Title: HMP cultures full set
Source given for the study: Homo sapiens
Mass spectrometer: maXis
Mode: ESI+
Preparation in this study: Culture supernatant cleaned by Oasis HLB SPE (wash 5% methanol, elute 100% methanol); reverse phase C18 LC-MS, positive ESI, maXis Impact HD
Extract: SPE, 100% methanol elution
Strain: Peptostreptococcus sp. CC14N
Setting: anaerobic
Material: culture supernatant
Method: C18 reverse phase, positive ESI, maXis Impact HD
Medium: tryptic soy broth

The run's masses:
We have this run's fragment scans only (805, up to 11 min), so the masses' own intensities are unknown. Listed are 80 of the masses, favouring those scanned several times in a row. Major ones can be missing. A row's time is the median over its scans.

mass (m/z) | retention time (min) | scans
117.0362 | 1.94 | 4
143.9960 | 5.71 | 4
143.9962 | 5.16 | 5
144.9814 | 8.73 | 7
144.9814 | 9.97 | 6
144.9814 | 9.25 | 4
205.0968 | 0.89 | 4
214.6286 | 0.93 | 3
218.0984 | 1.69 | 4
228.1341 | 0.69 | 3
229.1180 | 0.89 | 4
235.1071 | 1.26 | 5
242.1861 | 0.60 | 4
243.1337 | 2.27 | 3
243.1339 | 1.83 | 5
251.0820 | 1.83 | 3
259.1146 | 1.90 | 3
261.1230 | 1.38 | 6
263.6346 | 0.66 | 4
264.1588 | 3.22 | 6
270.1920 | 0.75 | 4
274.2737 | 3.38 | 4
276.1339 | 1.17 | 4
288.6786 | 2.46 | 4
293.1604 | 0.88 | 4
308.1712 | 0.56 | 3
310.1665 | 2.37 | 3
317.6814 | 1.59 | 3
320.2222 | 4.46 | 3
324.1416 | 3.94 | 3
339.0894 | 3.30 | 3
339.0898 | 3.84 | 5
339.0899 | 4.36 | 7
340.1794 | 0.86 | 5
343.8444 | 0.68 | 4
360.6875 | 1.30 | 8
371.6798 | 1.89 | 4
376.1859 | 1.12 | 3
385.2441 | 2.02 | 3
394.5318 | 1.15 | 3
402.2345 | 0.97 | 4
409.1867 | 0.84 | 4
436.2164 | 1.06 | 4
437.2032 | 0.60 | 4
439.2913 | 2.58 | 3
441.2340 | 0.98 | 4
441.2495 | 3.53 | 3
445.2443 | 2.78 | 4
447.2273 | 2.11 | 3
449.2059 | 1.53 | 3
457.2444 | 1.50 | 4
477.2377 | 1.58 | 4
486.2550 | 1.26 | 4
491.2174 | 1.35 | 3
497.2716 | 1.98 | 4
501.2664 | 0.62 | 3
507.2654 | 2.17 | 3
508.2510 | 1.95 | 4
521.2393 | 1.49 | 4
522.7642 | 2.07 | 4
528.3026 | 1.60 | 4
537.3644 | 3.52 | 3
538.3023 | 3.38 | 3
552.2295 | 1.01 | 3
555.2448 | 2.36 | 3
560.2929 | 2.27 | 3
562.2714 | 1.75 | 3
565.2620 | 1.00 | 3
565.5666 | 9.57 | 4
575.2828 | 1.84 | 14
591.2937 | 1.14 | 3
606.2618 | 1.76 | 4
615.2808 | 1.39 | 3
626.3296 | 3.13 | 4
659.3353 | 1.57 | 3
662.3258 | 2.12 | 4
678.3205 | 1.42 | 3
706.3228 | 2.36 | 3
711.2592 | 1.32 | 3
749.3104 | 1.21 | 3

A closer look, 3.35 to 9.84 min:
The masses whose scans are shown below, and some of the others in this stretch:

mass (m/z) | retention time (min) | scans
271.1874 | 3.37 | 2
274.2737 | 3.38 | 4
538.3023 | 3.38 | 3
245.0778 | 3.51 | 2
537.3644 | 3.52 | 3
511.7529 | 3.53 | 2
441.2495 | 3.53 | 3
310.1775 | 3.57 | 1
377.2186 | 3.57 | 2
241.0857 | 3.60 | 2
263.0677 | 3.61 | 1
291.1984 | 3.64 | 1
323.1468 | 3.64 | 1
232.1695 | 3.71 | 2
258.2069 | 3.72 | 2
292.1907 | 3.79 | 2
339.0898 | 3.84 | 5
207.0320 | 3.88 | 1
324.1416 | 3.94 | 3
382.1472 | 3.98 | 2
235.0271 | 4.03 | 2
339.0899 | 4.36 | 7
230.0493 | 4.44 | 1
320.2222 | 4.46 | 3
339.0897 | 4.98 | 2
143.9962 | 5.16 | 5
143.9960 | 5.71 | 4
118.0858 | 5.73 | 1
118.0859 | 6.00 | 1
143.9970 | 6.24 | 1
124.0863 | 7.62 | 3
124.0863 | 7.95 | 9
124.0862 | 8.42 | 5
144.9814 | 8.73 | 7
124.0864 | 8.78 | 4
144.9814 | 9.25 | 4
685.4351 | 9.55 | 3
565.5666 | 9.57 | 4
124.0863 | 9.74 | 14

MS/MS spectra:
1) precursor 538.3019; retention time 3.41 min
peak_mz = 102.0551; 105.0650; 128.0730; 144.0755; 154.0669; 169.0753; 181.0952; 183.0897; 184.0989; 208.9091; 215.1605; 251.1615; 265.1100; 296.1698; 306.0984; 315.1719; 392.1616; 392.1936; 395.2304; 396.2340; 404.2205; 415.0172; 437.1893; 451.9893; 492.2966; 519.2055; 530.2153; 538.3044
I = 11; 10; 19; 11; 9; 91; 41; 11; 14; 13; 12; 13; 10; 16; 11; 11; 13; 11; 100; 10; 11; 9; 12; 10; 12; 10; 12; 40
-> Precursor loses CH2O2 to 492.2966. Fragments with one fitting formula: 144.0755 C5H10N3O2+, 105.0650 C3H9N2O2+, 102.0551 C4H8NO2+. Candidate ion formulas, none certain: C29H40N5O5+ 0.16.

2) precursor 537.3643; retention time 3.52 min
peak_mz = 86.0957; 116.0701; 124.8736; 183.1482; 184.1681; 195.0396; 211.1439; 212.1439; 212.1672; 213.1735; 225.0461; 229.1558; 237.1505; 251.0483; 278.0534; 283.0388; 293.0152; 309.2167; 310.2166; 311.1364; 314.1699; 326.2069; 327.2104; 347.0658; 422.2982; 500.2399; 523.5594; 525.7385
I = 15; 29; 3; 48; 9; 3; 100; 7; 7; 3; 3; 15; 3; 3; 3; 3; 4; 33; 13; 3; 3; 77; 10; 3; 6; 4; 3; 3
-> Fragments with one fitting formula: 116.0701 C5H10NO2+, 86.0957 C5H12N+. Commonly read as 86.0957 (leucine or isoleucine immonium), though other structures fit. Candidate ion formulas, none certain: C26H54N2O7P+ 0.08.

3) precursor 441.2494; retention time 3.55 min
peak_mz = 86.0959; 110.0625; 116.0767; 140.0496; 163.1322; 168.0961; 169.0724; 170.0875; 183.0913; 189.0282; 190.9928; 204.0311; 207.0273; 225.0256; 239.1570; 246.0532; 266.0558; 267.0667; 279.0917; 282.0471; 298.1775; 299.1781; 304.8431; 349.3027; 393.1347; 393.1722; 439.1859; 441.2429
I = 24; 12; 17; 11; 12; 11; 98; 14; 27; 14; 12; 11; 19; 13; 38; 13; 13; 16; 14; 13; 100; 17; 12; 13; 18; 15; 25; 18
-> Ion C24H33N4O4+, likely [M+H]+ of C24H32N4O4; structure open. This scan alone may not settle the call. Estimated probability 0.80.
Peak formulas, by exact mass: 86.0959 C5H12N+ | 140.0496 C10H6N+ | 163.1322 C8H19O3+ | 168.0961 C4H14N3O4+ | 169.0724 C6H9N4O2+ | 183.0913 C12H11N2+ | 189.0282 C9H5N2O3+ | 207.0273 C8H5N3O4+• | 266.0558 C16H10O4+•

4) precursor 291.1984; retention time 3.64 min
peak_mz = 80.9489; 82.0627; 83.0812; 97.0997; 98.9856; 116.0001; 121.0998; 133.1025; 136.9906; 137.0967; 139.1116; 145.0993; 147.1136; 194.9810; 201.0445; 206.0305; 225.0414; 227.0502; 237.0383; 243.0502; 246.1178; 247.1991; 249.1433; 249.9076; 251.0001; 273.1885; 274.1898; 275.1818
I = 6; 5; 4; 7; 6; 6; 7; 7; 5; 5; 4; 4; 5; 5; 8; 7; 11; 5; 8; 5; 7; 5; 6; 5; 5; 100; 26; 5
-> Ion formula probably C15H31O3S+. Estimated probability 0.57.
Peak formulas, by exact mass: 97.0997 C7H13+ | 121.0998 C9H13+ | 137.0967 C9H13O+ | 139.1116 C9H15O+ | 273.1885 C15H29O2S+ (H2O lost)

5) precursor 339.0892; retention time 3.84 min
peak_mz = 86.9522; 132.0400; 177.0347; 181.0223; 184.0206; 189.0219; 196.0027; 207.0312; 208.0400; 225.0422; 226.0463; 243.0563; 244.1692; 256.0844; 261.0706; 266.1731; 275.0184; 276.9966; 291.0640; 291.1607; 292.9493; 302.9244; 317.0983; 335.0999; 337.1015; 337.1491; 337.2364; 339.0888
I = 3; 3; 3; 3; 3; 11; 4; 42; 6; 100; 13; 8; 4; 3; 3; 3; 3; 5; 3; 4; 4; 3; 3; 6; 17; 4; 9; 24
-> Reads as siloxane background ion. Estimated probability 0.95.

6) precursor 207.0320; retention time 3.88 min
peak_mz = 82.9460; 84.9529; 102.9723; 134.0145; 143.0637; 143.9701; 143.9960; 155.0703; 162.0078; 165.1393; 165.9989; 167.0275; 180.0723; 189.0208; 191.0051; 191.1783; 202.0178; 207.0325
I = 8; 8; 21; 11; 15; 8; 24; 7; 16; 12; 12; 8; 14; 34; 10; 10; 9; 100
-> Precursor loses H2O to 189.0208.

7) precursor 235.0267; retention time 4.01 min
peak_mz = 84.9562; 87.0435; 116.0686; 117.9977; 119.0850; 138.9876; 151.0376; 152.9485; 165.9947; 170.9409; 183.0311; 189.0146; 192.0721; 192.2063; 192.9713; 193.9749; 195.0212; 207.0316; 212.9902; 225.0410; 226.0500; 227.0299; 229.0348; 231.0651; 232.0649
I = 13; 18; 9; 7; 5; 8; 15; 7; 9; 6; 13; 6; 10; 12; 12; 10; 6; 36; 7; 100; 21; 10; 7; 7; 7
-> Precursor loses CO to 207.0316. Fragments with one fitting formula: 87.0435 C4H7O2+.

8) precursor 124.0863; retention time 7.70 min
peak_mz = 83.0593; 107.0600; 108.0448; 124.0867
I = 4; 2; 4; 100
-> The ion is C6H10N3+. Estimated probability 1.00.
Peak formulas, by exact mass: 83.0593 C4H7N2+ (C2H3N lost) | 107.0600 C6H7N2+ (NH3 lost) | 124.0867 C6H10N3+ precursor

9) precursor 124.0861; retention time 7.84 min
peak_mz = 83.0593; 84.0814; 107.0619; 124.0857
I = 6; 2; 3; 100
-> The ion is C6H10N3+. Estimated probability 0.92.
Peak formulas, by exact mass: 83.0593 C4H7N2+ (C2H3N lost) | 84.0814 C5H10N+ (CN2 lost) | 124.0857 C6H10N3+ precursor

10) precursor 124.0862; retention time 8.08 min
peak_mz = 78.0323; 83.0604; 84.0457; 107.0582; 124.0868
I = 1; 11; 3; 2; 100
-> The ion is C6H10N3+. Estimated probability 1.00. Class: Diazines.
Peak formulas, by exact mass: 83.0604 C4H7N2+ (C2H3N lost) | 124.0868 C6H10N3+ precursor

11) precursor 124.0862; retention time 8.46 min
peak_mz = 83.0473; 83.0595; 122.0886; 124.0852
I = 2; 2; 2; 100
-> The ion is C6H10N3+. Estimated probability 0.92.
Peak formulas, by exact mass: 83.0595 C4H7N2+ (C2H3N lost) | 124.0852 C6H10N3+ precursor

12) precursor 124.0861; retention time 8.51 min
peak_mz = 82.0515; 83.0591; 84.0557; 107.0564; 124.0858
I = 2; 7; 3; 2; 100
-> The ion is C6H10N3+. Estimated probability 0.92.
Peak formulas, by exact mass: 83.0591 C4H7N2+ (C2H3N lost) | 84.0557 C3H6N3+ (C3H4 lost) | 124.0858 C6H10N3+ precursor

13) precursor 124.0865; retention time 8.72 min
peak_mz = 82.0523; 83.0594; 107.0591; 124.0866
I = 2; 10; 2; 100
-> The ion is C6H10N3+. Estimated probability 1.00.
Peak formulas, by exact mass: 83.0594 C4H7N2+ (C2H3N lost) | 107.0591 C6H7N2+ (NH3 lost) | 124.0866 C6H10N3+ precursor

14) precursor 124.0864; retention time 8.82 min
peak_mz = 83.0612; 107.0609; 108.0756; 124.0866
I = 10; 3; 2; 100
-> The ion is C6H10N3+. Estimated probability 1.00.
Peak formulas, by exact mass: 83.0612 C4H7N2+ (C2H3N lost) | 107.0609 C6H7N2+ (NH3 lost) | 124.0866 C6H10N3+ precursor

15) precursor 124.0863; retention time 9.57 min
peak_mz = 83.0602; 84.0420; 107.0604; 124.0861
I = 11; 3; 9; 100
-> The ion is C6H10N3+. Estimated probability 1.00. Class: Diazines.
Peak formulas, by exact mass: 83.0602 C4H7N2+ (C2H3N lost) | 107.0604 C6H7N2+ (NH3 lost) | 124.0861 C6H10N3+ precursor

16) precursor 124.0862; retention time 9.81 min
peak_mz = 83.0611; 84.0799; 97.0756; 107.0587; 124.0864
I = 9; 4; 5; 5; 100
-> The ion is C6H10N3+. Estimated probability 1.00.
Peak formulas, by exact mass: 83.0611 C4H7N2+ (C2H3N lost) | 84.0799 C5H10N+ (CN2 lost) | 97.0756 C5H9N2+ (HCN lost) | 124.0864 C6H10N3+ precursor

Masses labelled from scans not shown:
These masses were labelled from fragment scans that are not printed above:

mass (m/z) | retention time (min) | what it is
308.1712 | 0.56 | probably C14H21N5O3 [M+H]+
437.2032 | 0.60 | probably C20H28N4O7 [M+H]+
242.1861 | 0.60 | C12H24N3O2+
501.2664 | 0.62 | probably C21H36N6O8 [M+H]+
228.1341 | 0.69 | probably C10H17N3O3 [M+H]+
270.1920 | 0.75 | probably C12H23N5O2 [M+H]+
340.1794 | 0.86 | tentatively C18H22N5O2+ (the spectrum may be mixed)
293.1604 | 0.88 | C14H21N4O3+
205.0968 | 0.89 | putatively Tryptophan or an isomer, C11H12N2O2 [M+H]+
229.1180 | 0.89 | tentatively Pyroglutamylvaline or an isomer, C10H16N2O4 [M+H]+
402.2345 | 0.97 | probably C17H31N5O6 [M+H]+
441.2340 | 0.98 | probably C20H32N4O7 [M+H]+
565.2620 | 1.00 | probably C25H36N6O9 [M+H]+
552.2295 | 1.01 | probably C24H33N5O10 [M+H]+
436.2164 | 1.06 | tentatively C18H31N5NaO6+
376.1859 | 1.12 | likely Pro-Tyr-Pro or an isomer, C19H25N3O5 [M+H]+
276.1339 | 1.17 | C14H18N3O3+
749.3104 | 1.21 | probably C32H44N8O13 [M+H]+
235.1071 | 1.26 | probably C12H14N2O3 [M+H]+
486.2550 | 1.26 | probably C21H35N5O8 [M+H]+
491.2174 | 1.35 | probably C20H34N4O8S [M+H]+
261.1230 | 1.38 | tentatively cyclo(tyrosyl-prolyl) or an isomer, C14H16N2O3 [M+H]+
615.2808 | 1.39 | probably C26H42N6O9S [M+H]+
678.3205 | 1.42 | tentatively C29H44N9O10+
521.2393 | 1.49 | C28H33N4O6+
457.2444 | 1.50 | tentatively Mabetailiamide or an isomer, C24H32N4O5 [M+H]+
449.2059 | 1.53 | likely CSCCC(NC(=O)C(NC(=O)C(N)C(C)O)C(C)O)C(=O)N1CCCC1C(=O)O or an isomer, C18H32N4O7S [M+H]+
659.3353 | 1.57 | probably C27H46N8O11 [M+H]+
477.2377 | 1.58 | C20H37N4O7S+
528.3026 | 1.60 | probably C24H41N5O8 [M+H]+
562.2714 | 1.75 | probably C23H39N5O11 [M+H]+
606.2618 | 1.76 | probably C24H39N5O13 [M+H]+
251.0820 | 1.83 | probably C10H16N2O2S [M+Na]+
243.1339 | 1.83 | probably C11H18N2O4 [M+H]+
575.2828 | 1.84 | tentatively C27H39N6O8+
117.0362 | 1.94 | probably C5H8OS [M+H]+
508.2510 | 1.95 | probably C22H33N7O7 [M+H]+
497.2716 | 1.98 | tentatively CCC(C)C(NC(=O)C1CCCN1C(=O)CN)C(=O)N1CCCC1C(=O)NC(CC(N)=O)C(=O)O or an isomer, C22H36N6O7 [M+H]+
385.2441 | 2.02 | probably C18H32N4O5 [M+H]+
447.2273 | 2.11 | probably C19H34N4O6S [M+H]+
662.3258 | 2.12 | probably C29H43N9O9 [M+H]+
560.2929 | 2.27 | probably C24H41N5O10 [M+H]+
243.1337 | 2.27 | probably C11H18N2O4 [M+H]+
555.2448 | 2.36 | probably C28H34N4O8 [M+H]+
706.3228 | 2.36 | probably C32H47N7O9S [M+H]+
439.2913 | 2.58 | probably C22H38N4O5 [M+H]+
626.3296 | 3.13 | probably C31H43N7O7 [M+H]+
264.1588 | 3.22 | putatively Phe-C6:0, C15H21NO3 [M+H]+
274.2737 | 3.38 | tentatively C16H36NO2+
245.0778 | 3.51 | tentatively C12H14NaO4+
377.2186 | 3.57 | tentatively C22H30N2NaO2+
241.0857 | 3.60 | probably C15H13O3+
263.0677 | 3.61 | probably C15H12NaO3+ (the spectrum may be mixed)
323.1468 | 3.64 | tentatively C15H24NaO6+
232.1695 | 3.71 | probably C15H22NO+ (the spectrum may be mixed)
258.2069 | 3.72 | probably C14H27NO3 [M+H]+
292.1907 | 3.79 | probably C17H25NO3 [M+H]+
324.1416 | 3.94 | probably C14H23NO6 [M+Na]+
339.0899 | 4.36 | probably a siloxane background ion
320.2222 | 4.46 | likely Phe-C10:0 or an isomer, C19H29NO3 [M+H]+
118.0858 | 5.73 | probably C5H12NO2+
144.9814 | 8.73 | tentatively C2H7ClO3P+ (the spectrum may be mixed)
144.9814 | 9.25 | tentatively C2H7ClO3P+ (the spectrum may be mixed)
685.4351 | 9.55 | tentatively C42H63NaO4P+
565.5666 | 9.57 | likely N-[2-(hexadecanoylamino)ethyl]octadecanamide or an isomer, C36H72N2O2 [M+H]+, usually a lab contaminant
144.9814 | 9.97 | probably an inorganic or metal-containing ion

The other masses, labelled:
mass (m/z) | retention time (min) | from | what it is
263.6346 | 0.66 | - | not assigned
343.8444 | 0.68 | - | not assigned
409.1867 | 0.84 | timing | probably [2M+H]+ of the molecule that gives 205.0968 (putatively Tryptophan or an isomer)
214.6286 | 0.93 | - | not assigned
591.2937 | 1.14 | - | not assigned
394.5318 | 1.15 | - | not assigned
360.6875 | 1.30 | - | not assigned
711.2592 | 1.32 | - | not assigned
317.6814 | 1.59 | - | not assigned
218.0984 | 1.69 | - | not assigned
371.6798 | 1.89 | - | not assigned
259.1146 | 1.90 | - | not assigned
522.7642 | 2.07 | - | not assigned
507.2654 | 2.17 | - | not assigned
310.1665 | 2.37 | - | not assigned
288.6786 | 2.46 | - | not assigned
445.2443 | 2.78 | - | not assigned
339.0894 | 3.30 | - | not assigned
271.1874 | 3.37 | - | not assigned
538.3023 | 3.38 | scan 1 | not assigned
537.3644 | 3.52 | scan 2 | not assigned
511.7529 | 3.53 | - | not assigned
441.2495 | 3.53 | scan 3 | probably C24H32N4O4 [M+H]+
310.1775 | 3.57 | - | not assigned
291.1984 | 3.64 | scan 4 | tentatively C15H31O3S+
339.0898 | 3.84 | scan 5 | probably a siloxane background ion
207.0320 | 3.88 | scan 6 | not assigned
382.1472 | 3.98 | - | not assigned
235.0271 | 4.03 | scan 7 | not assigned
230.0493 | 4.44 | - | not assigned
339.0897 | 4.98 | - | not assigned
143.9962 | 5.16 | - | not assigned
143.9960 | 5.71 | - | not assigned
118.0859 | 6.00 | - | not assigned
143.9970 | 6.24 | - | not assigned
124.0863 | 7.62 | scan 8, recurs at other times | C6H10N3+ (perhaps background, or a peak's tail)
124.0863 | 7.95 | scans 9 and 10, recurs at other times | C6H10N3+ (perhaps background, or a peak's tail)
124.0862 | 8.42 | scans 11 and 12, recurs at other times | C6H10N3+ (perhaps background, or a peak's tail)
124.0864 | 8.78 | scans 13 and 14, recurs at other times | C6H10N3+ (perhaps background, or a peak's tail)
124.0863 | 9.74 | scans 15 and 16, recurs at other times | C6H10N3+ (perhaps background, or a peak's tail)

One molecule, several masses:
- At 0.89 min, 2 masses probably come from one molecule, putatively Tryptophan or an isomer (C11H12N2O2): 205.0968 [M+H]+ and 409.1867 [2M+H]+.